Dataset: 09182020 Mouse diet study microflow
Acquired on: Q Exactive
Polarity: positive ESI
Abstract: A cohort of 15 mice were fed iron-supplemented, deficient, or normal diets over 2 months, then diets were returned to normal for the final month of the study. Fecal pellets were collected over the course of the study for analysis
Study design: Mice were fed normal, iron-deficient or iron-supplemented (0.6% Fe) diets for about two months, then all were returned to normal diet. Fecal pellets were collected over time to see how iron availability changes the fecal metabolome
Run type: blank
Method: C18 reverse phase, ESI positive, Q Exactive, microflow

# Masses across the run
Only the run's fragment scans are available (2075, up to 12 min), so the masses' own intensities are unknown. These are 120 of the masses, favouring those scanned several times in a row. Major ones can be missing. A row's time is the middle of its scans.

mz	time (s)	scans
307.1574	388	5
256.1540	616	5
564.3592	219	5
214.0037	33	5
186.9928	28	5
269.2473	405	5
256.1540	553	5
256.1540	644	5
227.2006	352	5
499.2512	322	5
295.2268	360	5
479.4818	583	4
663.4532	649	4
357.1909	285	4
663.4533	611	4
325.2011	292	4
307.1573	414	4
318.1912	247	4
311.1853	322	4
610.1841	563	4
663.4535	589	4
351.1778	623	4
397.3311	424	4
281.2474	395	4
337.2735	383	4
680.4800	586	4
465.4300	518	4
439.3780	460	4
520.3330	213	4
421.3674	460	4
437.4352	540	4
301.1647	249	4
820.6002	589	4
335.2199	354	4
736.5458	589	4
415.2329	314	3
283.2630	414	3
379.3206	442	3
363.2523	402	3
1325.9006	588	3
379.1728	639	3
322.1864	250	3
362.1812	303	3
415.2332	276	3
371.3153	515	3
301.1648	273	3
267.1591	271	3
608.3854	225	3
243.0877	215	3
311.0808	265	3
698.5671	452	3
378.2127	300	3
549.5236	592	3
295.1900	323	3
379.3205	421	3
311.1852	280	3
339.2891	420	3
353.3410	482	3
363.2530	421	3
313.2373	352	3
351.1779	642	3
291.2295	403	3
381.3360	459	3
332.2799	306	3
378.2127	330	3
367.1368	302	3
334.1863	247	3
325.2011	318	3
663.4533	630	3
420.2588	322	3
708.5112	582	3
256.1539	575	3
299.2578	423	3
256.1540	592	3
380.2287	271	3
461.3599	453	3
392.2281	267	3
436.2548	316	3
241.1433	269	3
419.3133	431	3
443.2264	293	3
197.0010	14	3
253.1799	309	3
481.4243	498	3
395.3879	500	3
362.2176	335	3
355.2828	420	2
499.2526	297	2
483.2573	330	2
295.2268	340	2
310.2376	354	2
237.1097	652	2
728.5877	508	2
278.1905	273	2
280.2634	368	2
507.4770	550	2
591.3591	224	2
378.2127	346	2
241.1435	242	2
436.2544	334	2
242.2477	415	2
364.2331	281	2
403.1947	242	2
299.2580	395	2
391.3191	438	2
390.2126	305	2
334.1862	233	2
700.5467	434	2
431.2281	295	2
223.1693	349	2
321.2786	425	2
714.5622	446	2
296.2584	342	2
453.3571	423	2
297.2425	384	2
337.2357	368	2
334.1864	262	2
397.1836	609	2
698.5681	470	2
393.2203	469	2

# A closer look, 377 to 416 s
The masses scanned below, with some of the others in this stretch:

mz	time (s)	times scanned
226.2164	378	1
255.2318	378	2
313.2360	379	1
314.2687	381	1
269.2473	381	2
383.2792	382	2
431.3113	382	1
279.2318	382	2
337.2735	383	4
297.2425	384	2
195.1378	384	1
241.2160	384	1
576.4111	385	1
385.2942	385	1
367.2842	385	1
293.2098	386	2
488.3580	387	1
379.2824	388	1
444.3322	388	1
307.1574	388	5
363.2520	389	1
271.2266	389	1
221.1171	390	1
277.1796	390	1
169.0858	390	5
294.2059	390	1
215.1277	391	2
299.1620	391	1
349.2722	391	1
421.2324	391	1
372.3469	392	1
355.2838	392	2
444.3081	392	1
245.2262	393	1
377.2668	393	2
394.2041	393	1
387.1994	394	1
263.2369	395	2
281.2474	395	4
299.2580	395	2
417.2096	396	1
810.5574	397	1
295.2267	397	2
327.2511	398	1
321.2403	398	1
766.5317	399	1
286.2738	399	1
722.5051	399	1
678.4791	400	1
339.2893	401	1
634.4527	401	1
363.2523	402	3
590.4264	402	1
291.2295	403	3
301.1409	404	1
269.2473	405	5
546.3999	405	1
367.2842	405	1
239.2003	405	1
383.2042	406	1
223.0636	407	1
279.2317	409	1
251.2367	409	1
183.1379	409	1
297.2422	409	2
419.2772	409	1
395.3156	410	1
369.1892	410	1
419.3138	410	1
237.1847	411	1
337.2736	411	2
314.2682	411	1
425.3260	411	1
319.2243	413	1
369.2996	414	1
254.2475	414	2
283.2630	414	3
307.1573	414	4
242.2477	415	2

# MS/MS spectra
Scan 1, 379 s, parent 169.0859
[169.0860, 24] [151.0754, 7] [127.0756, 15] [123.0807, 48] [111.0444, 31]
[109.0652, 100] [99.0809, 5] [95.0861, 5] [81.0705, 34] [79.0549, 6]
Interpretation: Composition C9H13O3+; not identified further.
Annotated peaks: 79.0549 C6H7+ (C3H6O3 lost); 81.0705 C6H9+ (C3H4O3 lost); 95.0861 C7H11+ (C2H2O3 lost); 99.0809 C6H11O+ (C3H2O2 lost); 109.0652 C7H9O+ (C2H4O2 lost); 111.0444 C6H7O2+ (C3H6O lost); 127.0756 C7H11O2+ (C2H2O lost); 151.0754 C9H11O2+ (H2O lost); 169.0860 C9H13O3+ (precursor)

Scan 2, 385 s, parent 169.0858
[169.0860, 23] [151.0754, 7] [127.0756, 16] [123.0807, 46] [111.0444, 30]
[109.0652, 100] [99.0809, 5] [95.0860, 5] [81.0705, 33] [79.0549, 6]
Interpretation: Composition C9H13O3+; not identified further.
Annotated peaks: 79.0549 C6H7+ (C3H6O3 lost); 81.0705 C6H9+ (C3H4O3 lost); 95.0860 C7H11+ (C2H2O3 lost); 99.0809 C6H11O+ (C3H2O2 lost); 109.0652 C7H9O+ (C2H4O2 lost); 111.0444 C6H7O2+ (C3H6O lost); 127.0756 C7H11O2+ (C2H2O lost); 151.0754 C9H11O2+ (H2O lost); 169.0860 C9H13O3+ (precursor)

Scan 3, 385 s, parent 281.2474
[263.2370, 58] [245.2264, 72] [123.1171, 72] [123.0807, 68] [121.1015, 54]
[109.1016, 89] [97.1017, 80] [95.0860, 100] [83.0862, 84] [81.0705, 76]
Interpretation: Composition C18H33O2+; not identified further. Likely class: Fatty Acyls.
Annotated peaks: 81.0705 C6H9+; 83.0862 C6H11+ (C12H22O2 lost); 95.0860 C7H11+ (C11H22O2 lost); 97.1017 C7H13+ (C11H20O2 lost); 109.1016 C8H13+ (C10H20O2 lost); 245.2264 C18H29+ (2 H2O lost); 263.2370 C18H31O+ (H2O lost)

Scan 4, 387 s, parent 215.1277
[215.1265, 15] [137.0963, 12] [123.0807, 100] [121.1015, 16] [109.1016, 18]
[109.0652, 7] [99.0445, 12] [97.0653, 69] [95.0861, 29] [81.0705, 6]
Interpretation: Composition C11H19O4+; not identified further.
Annotated peaks: 81.0705 C6H9+ (C5H10O4 lost); 95.0861 C7H11+ (C4H8O4 lost); 97.0653 C6H9O+ (C5H10O3 lost); 99.0445 C5H7O2+ (C6H12O2 lost); 109.0652 C7H9O+ (C4H10O3 lost); 109.1016 C8H13+ (C3H6O4 lost); 215.1265 C11H19O4+ (precursor)

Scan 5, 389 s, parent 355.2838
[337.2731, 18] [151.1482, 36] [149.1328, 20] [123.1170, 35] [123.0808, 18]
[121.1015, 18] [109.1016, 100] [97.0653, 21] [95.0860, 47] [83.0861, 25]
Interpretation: Ion C21H39O4+, likely [M+H]+ of C21H38O4; structure open.
Annotated peaks: 83.0861 C6H11+; 95.0860 C7H11+; 97.0653 C6H9O+; 109.1016 C8H13+; 149.1328 C11H17+; 151.1482 C11H19+

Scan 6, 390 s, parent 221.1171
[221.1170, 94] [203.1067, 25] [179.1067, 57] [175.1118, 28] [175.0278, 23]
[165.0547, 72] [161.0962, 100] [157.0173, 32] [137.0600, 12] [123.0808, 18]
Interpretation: Tentative composition C13H17O3+.
Annotated peaks: 137.0600 C8H9O2+ (C5H8O lost); 161.0962 C11H13O+ (C2H4O2 lost); 165.0547 C9H9O3+ (C4H8 lost); 175.1118 C12H15O+ (CH2O2 lost); 179.1067 C11H15O2+ (C2H2O lost); 203.1067 C13H15O2+ (H2O lost); 221.1170 C13H17O3+ (precursor)

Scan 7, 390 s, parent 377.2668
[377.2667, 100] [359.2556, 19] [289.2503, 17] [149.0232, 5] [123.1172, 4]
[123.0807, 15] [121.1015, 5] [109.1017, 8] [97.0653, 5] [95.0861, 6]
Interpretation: Comes out with scan 5, and together they fit one molecule, C21H38O4, as [M+H]+ there and [M+Na]+ here. The ion is then C21H38NaO4+.
Annotated peaks: 95.0861 C7H11+; 97.0653 C6H9O+; 109.1017 C8H13+; 289.2503 C18H34NaO+ (C3H4O3 lost); 359.2556 C21H36NaO3+ (H2O lost); 377.2667 C21H38NaO4+ (precursor)

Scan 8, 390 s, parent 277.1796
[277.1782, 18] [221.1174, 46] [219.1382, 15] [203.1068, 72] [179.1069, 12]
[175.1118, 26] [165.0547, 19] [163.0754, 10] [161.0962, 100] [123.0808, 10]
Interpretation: Composition C17H25O3+; not identified further.
Annotated peaks: 161.0962 C11H13O+ (C6H12O2 lost); 163.0754 C10H11O2+ (C7H14O lost); 165.0547 C9H9O3+ (C8H16 lost); 175.1118 C12H15O+ (C5H10O2 lost); 179.1069 C11H15O2+ (C6H10O lost); 203.1068 C13H15O2+ (C4H10O lost); 219.1382 C14H19O2+ (C3H6O lost); 221.1174 C13H17O3+ (C4H8 lost); 277.1782 C17H25O3+ (precursor)

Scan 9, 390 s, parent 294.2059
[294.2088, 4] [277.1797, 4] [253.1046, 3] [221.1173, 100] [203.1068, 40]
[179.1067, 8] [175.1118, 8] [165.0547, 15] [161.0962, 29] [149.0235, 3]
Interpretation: Composition C17H28NO3+; not identified further.
Annotated peaks: 161.0962 C11H13O+ (C6H15NO2 lost); 165.0547 C9H9O3+ (C8H19N lost); 175.1118 C12H15O+ (C5H13NO2 lost); 179.1067 C11H15O2+ (C6H13NO lost); 221.1173 C13H17O3+ (C4H11N lost); 294.2088 C17H28NO3+ (precursor)

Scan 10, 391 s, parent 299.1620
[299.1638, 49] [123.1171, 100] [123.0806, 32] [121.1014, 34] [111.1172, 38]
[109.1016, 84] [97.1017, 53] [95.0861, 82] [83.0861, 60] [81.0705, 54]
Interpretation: Composition C17H24NaO3+; not identified further. This ion alone may not settle the call.
Annotated peaks: 81.0705 C6H9+; 83.0861 C6H11+; 95.0861 C7H11+; 97.1017 C7H13+; 109.1016 C8H13+ (C9H11NaO3 lost); 111.1172 C8H15+ (C9H9NaO3 lost); 299.1638 C17H24NaO3+ (precursor)

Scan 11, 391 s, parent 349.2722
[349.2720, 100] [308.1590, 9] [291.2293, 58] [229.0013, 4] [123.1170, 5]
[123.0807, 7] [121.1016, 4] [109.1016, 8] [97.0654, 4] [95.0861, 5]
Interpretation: Ion C20H38NaO3+, likely [M+Na]+ of C20H38O3; structure open.
Annotated peaks: 95.0861 C7H11+; 97.0654 C6H9O+; 109.1016 C8H13+; 291.2293 C17H32NaO2+ (C3H6O lost); 349.2720 C20H38NaO3+ (precursor)

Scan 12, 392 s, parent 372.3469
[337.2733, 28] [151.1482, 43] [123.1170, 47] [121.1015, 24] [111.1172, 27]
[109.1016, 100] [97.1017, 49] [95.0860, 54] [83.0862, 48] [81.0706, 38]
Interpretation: Ion C22H46NO3+, likely [M+NH4]+ of C22H42O3; structure open.
Annotated peaks: 81.0706 C6H9+; 83.0862 C6H11+; 95.0860 C7H11+; 97.1017 C7H13+; 109.1016 C8H13+; 111.1172 C8H15+; 151.1482 C11H19+

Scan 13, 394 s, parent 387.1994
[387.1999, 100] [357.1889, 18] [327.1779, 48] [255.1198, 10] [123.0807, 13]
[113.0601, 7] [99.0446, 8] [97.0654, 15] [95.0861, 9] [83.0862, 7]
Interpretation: Tentative composition C17H32NaO8+. This ion alone may not settle the call.
Annotated peaks: 83.0862 C6H11+; 95.0861 C7H11+; 97.0654 C6H9O+; 99.0446 C5H7O2+; 113.0601 C6H9O2+; 327.1779 C15H28NaO6+ (C2H4O2 lost); 357.1889 C16H30NaO7+ (CH2O lost); 387.1999 C17H32NaO8+ (precursor)

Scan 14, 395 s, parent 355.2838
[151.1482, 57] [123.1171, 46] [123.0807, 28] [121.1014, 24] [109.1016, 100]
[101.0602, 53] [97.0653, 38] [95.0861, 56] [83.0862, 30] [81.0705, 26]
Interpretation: Ion C21H39O4+, likely [M+H]+ of C21H38O4; structure open.
Annotated peaks: 81.0705 C6H9+; 83.0862 C6H11+; 95.0861 C7H11+; 97.0653 C6H9O+; 101.0602 C5H9O2+; 109.1016 C8H13+; 151.1482 C11H19+

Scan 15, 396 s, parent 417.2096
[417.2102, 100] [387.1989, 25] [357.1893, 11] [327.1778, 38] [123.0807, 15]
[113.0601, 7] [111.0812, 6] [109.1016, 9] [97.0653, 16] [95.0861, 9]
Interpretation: Tentative composition C24H33O4S+.
Structure candidates for C24H32O4S [M+H]+, most likely first: Spironolactone, CC(=O)SC1CC2=CC(=O)CCC2(C)C2CCC3(C)C(CCC34CCC(=O)O4)C12, p=0.46; CC(=O)SC1CC2=CC(=O)CCC2(C)C2CCC3(C)C(CCC34CCOC4=O)C12, p=0.05; CC(=S)OC1CC2=CC(=O)CCC2(C)C2CCC3(C)C(CCC34CCC(=O)O4)C12, p=0.04; other, p=0.45
Annotated peaks: 95.0861 C7H11+; 97.0653 C6H9O+; 109.1016 C8H13+; 111.0812 C7H11O+; 113.0601 C6H9O2+; 327.1778 C21H27OS+ (C3H6O3 lost); 357.1893 C22H29O2S+ (C2H4O2 lost); 387.1989 C23H31O3S+ (CH2O lost); 417.2102 C24H33O4S+ (precursor)

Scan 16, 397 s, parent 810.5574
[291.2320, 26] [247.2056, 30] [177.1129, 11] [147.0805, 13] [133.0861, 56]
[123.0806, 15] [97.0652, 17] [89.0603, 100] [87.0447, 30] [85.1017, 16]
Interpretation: [M+NH4]+ of C41H76O14; a weak lead is CCCCCCCCCc1ccc(OCCOCCOCCOCCOCCOCCOCCOCCOCCOCCOCCOCCOCCO)cc1 or something close to it.
Structure candidates for C41H76O14 [M+NH4]+, most likely first: CCCCCCCCCc1ccc(OCCOCCOCCOCCOCCOCCOCCOCCOCCOCCOCCOCCOCCO)cc1, p=0.23; CCCCCCC(C)(C)c1ccc(OCCOCCOCCOCCOCCOCCOCCOCCOCCOCCOCCOCCOCCO)cc1, p=0.05; CCC(C)CCC(CC)c1ccc(OCCOCCOCCOCCOCCOCCOCCOCCOCCOCCOCCOCCOCCO)cc1, p=0.05; CCCCCC(C)(CC)c1ccc(OCCOCCOCCOCCOCCOCCOCCOCCOCCOCCOCCOCCOCCO)cc1, p=0.03; other, p=0.64
Annotated peaks: 85.1017 C6H13+; 87.0447 C4H7O2+; 89.0603 C4H9O2+; 97.0652 C6H9O+; 133.0861 C6H13O3+; 147.0805 C10H11O+; 177.1129 C8H17O4+; 247.2056 C17H27O+; 291.2320 C19H31O2+

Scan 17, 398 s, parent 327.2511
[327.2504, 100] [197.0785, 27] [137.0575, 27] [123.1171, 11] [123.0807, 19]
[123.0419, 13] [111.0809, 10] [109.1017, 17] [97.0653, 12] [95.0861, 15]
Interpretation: Low-mass fragments fit 111.0809 C7H11O+, 109.1017 C8H13+, 97.0653 C6H9O+, 95.0861 C7H11+.

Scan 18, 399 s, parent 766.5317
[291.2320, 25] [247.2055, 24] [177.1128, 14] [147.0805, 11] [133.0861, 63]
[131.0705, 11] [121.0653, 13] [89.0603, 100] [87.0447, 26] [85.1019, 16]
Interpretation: [M+NH4]+ of C39H72O13; a weak lead is CCCCCCCCCc1ccc(OCCOCCOCCOCCOCCOCCOCCOCCOCCOCCOCCOCCO)cc1 or something close to it.
Structure candidates for C39H72O13 [M+NH4]+, most likely first: CCCCCCCCCc1ccc(OCCOCCOCCOCCOCCOCCOCCOCCOCCOCCOCCOCCO)cc1, p=0.33; CCCCCCC(C)(C)c1ccc(OCCOCCOCCOCCOCCOCCOCCOCCOCCOCCOCCOCCO)cc1, p=0.04; other, p=0.63
Annotated peaks: 85.1019 C6H13+; 87.0447 C4H7O2+; 89.0603 C4H9O2+; 121.0653 C8H9O+; 131.0705 C6H11O3+; 133.0861 C6H13O3+; 147.0805 C10H11O+; 177.1128 C8H17O4+; 247.2055 C17H27O+; 291.2320 C19H31O2+

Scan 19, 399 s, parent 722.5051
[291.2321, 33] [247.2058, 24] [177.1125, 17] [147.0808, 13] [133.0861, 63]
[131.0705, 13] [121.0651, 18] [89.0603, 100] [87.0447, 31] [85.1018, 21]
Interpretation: [M+NH4]+ of C37H68O12; a weak lead is CCCCCCCCCc1ccc(OCCOCCOCCOCCOCCOCCOCCOCCOCCOCCOCCO)cc1 or something close to it. Likely class: Phenol ethers.
Structure candidates for C37H68O12 [M+NH4]+, most likely first: CCCCCCCCCc1ccc(OCCOCCOCCOCCOCCOCCOCCOCCOCCOCCOCCO)cc1, p=0.34; CCCCCCC(C)(C)c1ccc(OCCOCCOCCOCCOCCOCCOCCOCCOCCOCCOCCO)cc1, p=0.09; CCC(C)CCC(CC)c1ccc(OCCOCCOCCOCCOCCOCCOCCOCCOCCOCCOCCO)cc1, p=0.04; other, p=0.53
Annotated peaks: 85.1018 C6H13+; 87.0447 C4H7O2+; 89.0603 C4H9O2+; 121.0651 C8H9O+; 131.0705 C6H11O3+; 133.0861 C6H13O3+; 147.0808 C10H11O+; 177.1125 C8H17O4+; 247.2058 C17H27O+; 291.2321 C19H31O2+

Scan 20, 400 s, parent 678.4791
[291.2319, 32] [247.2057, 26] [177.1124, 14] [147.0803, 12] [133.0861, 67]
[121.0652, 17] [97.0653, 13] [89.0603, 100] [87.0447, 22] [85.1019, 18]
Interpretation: [M+NH4]+ of C35H64O11; a weak lead is CCCCCCCCCc1ccc(OCCOCCOCCOCCOCCOCCOCCOCCOCCOCCO)cc1 or something close to it.
Structure candidates for C35H64O11 [M+NH4]+, most likely first: CCCCCCCCCc1ccc(OCCOCCOCCOCCOCCOCCOCCOCCOCCOCCO)cc1, p=0.17; CCCCCCC(C)(C)c1ccc(OCCOCCOCCOCCOCCOCCOCCOCCOCCOCCO)cc1, p=0.14; CC(C)CC(C)CC(C)c1ccc(OCCOCCOCCOCCOCCOCCOCCOCCOCCOCCO)cc1, p=0.06; other, p=0.63
Annotated peaks: 85.1019 C6H13+; 87.0447 C4H7O2+; 89.0603 C4H9O2+; 97.0653 C6H9O+; 121.0652 C8H9O+; 133.0861 C6H13O3+; 147.0803 C10H11O+; 177.1124 C8H17O4+; 247.2057 C17H27O+; 291.2319 C19H31O2+

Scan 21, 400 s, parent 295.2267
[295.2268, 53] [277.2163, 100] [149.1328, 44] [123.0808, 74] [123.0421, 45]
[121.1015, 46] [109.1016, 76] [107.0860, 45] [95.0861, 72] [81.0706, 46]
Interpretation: Composition C18H31O3+; not identified further.
Annotated peaks: 81.0706 C6H9+; 95.0861 C7H11+; 107.0860 C8H11+ (C10H20O3 lost); 109.1016 C8H13+ (C10H18O3 lost); 149.1328 C11H17+ (C7H14O3 lost); 277.2163 C18H29O2+ (H2O lost); 295.2268 C18H31O3+ (precursor)

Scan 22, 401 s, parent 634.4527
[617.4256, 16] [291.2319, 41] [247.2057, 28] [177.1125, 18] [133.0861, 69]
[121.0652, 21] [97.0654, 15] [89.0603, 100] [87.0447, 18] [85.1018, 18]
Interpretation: Formula C33H60O10, ion [M+NH4]+. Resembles Nonoxynol-9 (CCCCCCCCCc1ccc(OCCOCCOCCOCCOCCOCCOCCOCCOCCO)cc1) but not peak for peak; possibly an isomer. Class: Benzenoids > Phenol ethers.
Annotated peaks: 85.1018 C6H13+; 87.0447 C4H7O2+; 89.0603 C4H9O2+; 121.0652 C8H9O+; 133.0861 C6H13O3+; 177.1125 C8H17O4+; 247.2057 C17H27O+; 291.2319 C19H31O2+; 617.4256 C33H61O10+ (NH3 lost)

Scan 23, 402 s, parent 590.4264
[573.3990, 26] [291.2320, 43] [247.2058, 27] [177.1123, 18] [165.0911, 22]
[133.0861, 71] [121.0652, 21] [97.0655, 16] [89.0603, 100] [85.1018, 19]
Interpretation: [M+NH4]+ of C31H56O9; a weak lead is CCCCCCCCCc1ccc(OCCOCCOCCOCCOCCOCCOCCOCCO)cc1 or something close to it. Likely class: Phenol ethers.
Structure candidates for C31H56O9 [M+NH4]+, most likely first: CCCCCCCCCc1ccc(OCCOCCOCCOCCOCCOCCOCCOCCO)cc1, p=0.30; CCCCCCC(C)(C)c1ccc(OCCOCCOCCOCCOCCOCCOCCOCCO)cc1, p=0.20; other, p=0.50
Annotated peaks: 85.1018 C6H13+; 97.0655 C6H9O+; 121.0652 C8H9O+; 165.0911 C10H13O2+; 247.2058 C17H27O+; 291.2320 C19H31O2+

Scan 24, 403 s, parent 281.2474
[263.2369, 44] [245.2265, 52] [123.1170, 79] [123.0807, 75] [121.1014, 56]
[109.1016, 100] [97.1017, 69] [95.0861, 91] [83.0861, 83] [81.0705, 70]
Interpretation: Composition C18H33O2+; not identified further. Likely class: Fatty Acyls.
Annotated peaks: 81.0705 C6H9+; 83.0861 C6H11+ (C12H22O2 lost); 95.0861 C7H11+ (C11H22O2 lost); 97.1017 C7H13+ (C11H20O2 lost); 109.1016 C8H13+ (C10H20O2 lost); 245.2265 C18H29+ (2 H2O lost); 263.2369 C18H31O+ (H2O lost)

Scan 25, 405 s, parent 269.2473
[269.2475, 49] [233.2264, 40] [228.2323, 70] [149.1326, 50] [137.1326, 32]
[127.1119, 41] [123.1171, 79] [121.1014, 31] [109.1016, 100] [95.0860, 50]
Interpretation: Composition C17H33O2+; not identified further.
Annotated peaks: 95.0860 C7H11+ (C10H22O2 lost); 109.1016 C8H13+ (C9H20O2 lost); 127.1119 C8H15O+ (C9H18O lost); 137.1326 C10H17+ (C7H16O2 lost); 233.2264 C17H29+ (2 H2O lost); 269.2475 C17H33O2+ (precursor)

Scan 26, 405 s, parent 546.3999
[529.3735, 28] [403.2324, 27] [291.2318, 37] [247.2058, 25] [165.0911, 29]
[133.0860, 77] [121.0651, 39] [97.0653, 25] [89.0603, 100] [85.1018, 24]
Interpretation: [M+NH4]+ of C29H52O8; a weak lead is CCCCCCCCCc1ccc(OCCOCCOCCOCCOCCOCCOCCO)cc1 or something close to it.
Structure candidates for C29H52O8 [M+NH4]+, most likely first: CCCCCCCCCc1ccc(OCCOCCOCCOCCOCCOCCOCCO)cc1, p=0.23; CCCCCCC(C)(C)c1ccc(OCCOCCOCCOCCOCCOCCOCCO)cc1, p=0.11; CCCCCCCCCc1ccccc1OCCOCCOCCOCCOCCOCCOCCO, p=0.05; CCC(C)CCC(CC)c1ccc(OCCOCCOCCOCCOCCOCCOCCO)cc1, p=0.04; other, p=0.57
Annotated peaks: 85.1018 C6H13+; 97.0653 C6H9O+; 121.0651 C8H9O+; 165.0911 C10H13O2+; 247.2058 C17H27O+; 291.2318 C19H31O2+; 403.2324 C20H35O8+ (C9H21N lost); 529.3735 C29H53O8+ (NH3 lost)

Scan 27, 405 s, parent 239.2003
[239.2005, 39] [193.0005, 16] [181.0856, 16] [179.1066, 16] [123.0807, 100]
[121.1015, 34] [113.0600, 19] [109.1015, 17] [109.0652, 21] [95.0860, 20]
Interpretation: Composition C15H27O2+; not identified further.
Annotated peaks: 95.0860 C7H11+ (C8H16O2 lost); 109.0652 C7H9O+ (C8H18O lost); 109.1015 C8H13+ (C7H14O2 lost); 113.0600 C6H9O2+ (C9H18 lost); 239.2005 C15H27O2+ (precursor)

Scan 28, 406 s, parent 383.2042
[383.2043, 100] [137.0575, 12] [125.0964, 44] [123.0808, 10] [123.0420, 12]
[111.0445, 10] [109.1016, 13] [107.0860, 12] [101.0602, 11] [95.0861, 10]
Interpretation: Low-mass fragments fit 111.0445 C6H7O2+, 109.1016 C8H13+, 107.0860 C8H11+, 101.0602 C5H9O2+, 95.0861 C7H11+. Formula candidates: C18H32NaO7+ 0.26.

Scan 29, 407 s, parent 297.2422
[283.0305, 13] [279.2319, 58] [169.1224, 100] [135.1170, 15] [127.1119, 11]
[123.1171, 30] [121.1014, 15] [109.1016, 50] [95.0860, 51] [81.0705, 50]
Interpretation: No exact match. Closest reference: FA 18:2 ([M+H-H2O]+ 263.2369), shifted by +34.0055 (+H2O2). That gives C18H33O3+. Treat the relationship as a lead only.
Annotated peaks: 81.0705 C6H9+; 95.0860 C7H11+; 109.1016 C8H13+ (C10H20O3 lost); 127.1119 C8H15O+ (C10H18O2 lost); 169.1224 C10H17O2+ (C8H16O lost); 279.2319 C18H31O2+ (H2O lost)

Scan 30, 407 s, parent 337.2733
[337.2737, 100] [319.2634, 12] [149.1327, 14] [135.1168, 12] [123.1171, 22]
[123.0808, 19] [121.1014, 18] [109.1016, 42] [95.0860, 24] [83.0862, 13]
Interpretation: Level 3: related to FA 20:3, with +CH2O (+30.0106 Da). Ion C21H37O3+, neutral C21H36O3. The formula is firmer than the structure.
Annotated peaks: 83.0862 C6H11+; 95.0860 C7H11+; 109.1016 C8H13+; 149.1327 C11H17+ (C10H20O3 lost); 319.2634 C21H35O2+ (H2O lost); 337.2737 C21H37O3+ (precursor)

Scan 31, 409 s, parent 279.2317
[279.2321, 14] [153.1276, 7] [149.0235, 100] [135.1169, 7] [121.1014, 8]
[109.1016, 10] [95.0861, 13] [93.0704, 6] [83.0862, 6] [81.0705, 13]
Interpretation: Composition C18H31O2+; not identified further. Much of the strong signal is not assigned to this ion.

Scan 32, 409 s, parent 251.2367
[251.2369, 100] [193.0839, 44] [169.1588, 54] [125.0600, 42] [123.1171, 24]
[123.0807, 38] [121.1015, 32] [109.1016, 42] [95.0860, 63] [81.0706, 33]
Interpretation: Composition C17H31O+; not identified further.
Annotated peaks: 81.0706 C6H9+ (C11H22O lost); 95.0860 C7H11+ (C10H20O lost); 109.1016 C8H13+ (C9H18O lost); 169.1588 C11H21O+ (C6H10 lost); 251.2369 C17H31O+ (precursor)

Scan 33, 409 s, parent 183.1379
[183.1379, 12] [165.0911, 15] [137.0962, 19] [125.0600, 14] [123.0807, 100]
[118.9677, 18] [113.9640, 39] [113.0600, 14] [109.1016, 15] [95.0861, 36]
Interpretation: Composition C11H19O2+; not identified further.
Annotated peaks: 95.0861 C7H11+ (C4H8O2 lost); 109.1016 C8H13+ (C3H6O2 lost); 113.0600 C6H9O2+ (C5H10 lost); 125.0600 C7H9O2+ (C4H10 lost); 183.1379 C11H19O2+ (precursor)

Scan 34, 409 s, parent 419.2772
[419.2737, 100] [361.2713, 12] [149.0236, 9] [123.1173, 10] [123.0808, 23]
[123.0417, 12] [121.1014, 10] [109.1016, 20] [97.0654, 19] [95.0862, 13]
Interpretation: Low-mass fragments fit 109.1016 C8H13+, 97.0654 C6H9O+, 95.0862 C7H11+. Formula candidates: C23H40NaO5+ 0.08.

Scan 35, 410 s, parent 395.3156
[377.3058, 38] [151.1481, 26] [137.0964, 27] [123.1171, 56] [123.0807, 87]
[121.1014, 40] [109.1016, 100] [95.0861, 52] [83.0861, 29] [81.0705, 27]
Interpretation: Composition C24H43O4+; not identified further.
Annotated peaks: 81.0705 C6H9+; 83.0861 C6H11+; 95.0861 C7H11+; 109.1016 C8H13+; 151.1481 C11H19+; 377.3058 C24H41O3+ (H2O lost)

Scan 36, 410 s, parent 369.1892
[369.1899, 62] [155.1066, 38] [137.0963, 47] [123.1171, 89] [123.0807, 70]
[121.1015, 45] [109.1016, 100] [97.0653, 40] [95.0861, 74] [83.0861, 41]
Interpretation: Tentative composition C17H30NaO7+. A better scan would help confirm this.
Annotated peaks: 83.0861 C6H11+; 95.0861 C7H11+; 97.0653 C6H9O+; 109.1016 C8H13+; 155.1066 C9H15O2+; 369.1899 C17H30NaO7+ (precursor)

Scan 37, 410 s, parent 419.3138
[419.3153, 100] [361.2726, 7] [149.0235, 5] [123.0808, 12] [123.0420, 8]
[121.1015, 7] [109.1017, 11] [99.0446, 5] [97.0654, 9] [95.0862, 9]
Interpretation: Ion C24H44NaO4+, likely [M+Na]+ of C24H44O4; structure open.
Annotated peaks: 95.0862 C7H11+; 97.0654 C6H9O+; 99.0446 C5H7O2+; 109.1017 C8H13+; 361.2726 C21H38NaO3+ (C3H6O lost); 419.3153 C24H44NaO4+ (precursor)

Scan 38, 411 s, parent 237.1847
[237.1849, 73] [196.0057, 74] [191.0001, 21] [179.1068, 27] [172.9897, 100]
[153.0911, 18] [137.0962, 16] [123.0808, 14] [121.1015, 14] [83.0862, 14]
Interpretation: Ion C15H25O2+, likely [M+H]+ of C15H24O2; structure open.

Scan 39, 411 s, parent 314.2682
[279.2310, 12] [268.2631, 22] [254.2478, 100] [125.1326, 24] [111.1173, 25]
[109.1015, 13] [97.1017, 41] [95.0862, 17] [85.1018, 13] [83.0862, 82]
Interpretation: Composition C18H36NO3+; not identified further.
Structure candidates for C18H35NO3 [M+H]+, most likely first: N-palmitoylglycine, CCCCCCCCCCCCCCCC(=O)NCC(=O)O, p=0.14; other, p=0.86
Annotated peaks: 83.0862 C6H11+; 85.1018 C6H13+; 95.0862 C7H11+; 97.1017 C7H13+; 109.1015 C8H13+; 111.1173 C8H15+; 125.1326 C9H17+ (C9H19NO3 lost); 254.2478 C16H32NO+ (C2H4O2 lost)

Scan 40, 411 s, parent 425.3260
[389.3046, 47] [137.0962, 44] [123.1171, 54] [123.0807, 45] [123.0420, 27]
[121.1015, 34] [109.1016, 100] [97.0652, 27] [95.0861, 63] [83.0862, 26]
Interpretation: Ion C25H45O5+, likely [M+H]+ of C25H44O5; structure open.
Annotated peaks: 83.0862 C6H11+; 95.0861 C7H11+; 97.0652 C6H9O+; 109.1016 C8H13+

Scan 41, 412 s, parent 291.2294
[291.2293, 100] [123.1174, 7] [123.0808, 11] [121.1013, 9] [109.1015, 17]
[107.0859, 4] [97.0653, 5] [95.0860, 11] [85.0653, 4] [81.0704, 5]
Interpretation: Tentative composition C17H32NaO2+. This ion alone may not settle the call.
Annotated peaks: 81.0704 C6H9+; 85.0653 C5H9O+; 95.0860 C7H11+ (C10H21NaO2 lost); 97.0653 C6H9O+ (C11H23NaO lost); 107.0859 C8H11+; 109.1015 C8H13+ (C9H19NaO2 lost); 291.2293 C17H32NaO2+ (precursor)

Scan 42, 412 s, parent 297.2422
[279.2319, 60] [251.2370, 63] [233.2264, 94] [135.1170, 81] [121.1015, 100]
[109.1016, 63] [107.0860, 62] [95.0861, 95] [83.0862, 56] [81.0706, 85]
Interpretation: Composition C18H33O3+; not identified further.
Annotated peaks: 81.0706 C6H9+; 83.0862 C6H11+; 95.0861 C7H11+; 107.0860 C8H11+ (C10H22O3 lost); 109.1016 C8H13+ (C10H20O3 lost); 233.2264 C17H29+ (CH2O2 + H2O lost); 251.2370 C17H31O+ (CH2O2 lost); 279.2319 C18H31O2+ (H2O lost)

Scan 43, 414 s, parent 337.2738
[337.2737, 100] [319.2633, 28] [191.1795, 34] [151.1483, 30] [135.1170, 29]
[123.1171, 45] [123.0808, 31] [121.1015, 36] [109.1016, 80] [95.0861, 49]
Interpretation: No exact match. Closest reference: FA 20:2 ([M+H]+ 309.2788), shifted by +27.9949 (+CO). Formula C21H36O3, [M+H]+. The link is tentative.
Annotated peaks: 95.0861 C7H11+; 109.1016 C8H13+; 151.1483 C11H19+ (C10H18O3 lost); 191.1795 C14H23+ (C7H14O3 lost); 319.2633 C21H35O2+ (H2O lost); 337.2737 C21H37O3+ (precursor)

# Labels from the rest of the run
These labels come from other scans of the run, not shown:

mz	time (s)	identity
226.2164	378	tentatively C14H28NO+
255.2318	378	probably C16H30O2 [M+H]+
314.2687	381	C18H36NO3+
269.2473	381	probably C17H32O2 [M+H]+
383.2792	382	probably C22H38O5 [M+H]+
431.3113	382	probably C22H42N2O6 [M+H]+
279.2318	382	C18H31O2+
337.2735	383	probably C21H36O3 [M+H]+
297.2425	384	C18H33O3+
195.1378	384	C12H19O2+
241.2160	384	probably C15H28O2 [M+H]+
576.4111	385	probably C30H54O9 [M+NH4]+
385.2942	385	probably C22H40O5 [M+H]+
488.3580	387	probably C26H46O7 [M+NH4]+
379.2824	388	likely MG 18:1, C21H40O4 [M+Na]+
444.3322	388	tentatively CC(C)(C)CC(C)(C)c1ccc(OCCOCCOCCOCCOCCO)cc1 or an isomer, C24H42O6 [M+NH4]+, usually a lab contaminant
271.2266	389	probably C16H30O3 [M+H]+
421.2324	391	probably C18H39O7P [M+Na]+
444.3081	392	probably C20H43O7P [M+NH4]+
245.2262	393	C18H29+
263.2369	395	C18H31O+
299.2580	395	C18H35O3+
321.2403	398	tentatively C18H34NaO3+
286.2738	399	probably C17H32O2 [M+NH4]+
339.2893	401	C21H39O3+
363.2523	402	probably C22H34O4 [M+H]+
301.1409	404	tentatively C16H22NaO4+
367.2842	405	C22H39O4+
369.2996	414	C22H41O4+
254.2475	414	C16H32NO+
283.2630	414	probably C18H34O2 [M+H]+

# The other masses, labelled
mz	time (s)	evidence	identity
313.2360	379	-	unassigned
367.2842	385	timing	probably [M+H-H2O]+ of the molecule that gives 385.2942 (C22H40O5)
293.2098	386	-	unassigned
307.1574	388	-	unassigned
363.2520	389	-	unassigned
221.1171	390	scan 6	tentatively C13H17O3+
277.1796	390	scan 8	C17H25O3+
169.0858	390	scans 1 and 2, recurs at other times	C9H13O3+ (perhaps background, or a peak's tail)
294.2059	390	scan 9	C17H28NO3+
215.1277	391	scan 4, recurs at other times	C11H19O4+ (perhaps background, or a peak's tail)
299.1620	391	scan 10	probably C17H24NaO3+
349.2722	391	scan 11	probably C20H38O3 [M+Na]+
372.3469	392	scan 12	probably C22H42O3 [M+NH4]+
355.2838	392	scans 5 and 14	probably C21H38O4 [M+H]+
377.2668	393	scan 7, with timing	probably [M+Na]+ of the molecule that gives 355.2838 (C21H38O4)
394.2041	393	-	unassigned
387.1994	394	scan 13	tentatively C17H32NaO8+
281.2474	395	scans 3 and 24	C18H33O2+
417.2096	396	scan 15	tentatively C24H33O4S+
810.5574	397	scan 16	tentatively CCCCCCCCCc1ccc(OCCOCCOCCOCCOCCOCCOCCOCCOCCOCCOCCOCCOCCO)cc1 or an isomer, C41H76O14 [M+NH4]+, usually a lab contaminant
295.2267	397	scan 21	C18H31O3+
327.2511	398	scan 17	unassigned
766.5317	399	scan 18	tentatively CCCCCCCCCc1ccc(OCCOCCOCCOCCOCCOCCOCCOCCOCCOCCOCCOCCO)cc1 or an isomer, C39H72O13 [M+NH4]+, usually a lab contaminant
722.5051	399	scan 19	tentatively CCCCCCCCCc1ccc(OCCOCCOCCOCCOCCOCCOCCOCCOCCOCCOCCO)cc1 or an isomer, C37H68O12 [M+NH4]+, usually a lab contaminant
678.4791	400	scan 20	tentatively CCCCCCCCCc1ccc(OCCOCCOCCOCCOCCOCCOCCOCCOCCOCCO)cc1 or an isomer, C35H64O11 [M+NH4]+, usually a lab contaminant
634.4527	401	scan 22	tentatively Nonoxynol-9 or an isomer, C33H60O10 [M+NH4]+, usually a lab contaminant
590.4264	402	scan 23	tentatively CCCCCCCCCc1ccc(OCCOCCOCCOCCOCCOCCOCCOCCO)cc1 or an isomer, C31H56O9 [M+NH4]+, usually a lab contaminant
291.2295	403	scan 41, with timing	probably [M+Na]+ of the molecule that gives 286.2738 (C17H32O2)
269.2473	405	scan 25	C17H33O2+
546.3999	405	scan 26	tentatively CCCCCCCCCc1ccc(OCCOCCOCCOCCOCCOCCOCCO)cc1 or an isomer, C29H52O8 [M+NH4]+, usually a lab contaminant
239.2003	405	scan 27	C15H27O2+
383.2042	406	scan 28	unassigned
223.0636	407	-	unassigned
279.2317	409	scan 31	probably C18H31O2+ (the spectrum may be mixed)
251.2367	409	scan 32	C17H31O+
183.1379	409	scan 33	C11H19O2+
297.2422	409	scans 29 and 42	C18H33O3+
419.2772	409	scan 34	unassigned
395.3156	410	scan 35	C24H43O4+
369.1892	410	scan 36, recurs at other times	tentatively C17H30NaO7+ (perhaps background, or a peak's tail)
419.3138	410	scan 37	probably C24H44O4 [M+Na]+
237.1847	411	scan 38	probably C15H24O2 [M+H]+
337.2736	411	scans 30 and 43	probably C21H36O3 [M+H]+
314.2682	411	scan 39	C18H36NO3+
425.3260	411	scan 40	probably C25H44O5 [M+H]+
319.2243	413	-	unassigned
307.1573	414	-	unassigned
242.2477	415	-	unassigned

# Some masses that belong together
- At 385 s, 2 masses probably come from one molecule, C22H40O5: 385.2942 [M+H]+ and 367.2842 [M+H-H2O]+.
- At 392 s, 2 masses probably come from one molecule, C21H38O4: 355.2838 [M+H]+ and 377.2668 [M+Na]+.
- At 399 s, 2 masses probably come from one molecule, C17H32O2: 286.2738 [M+NH4]+ and 291.2295 [M+Na]+.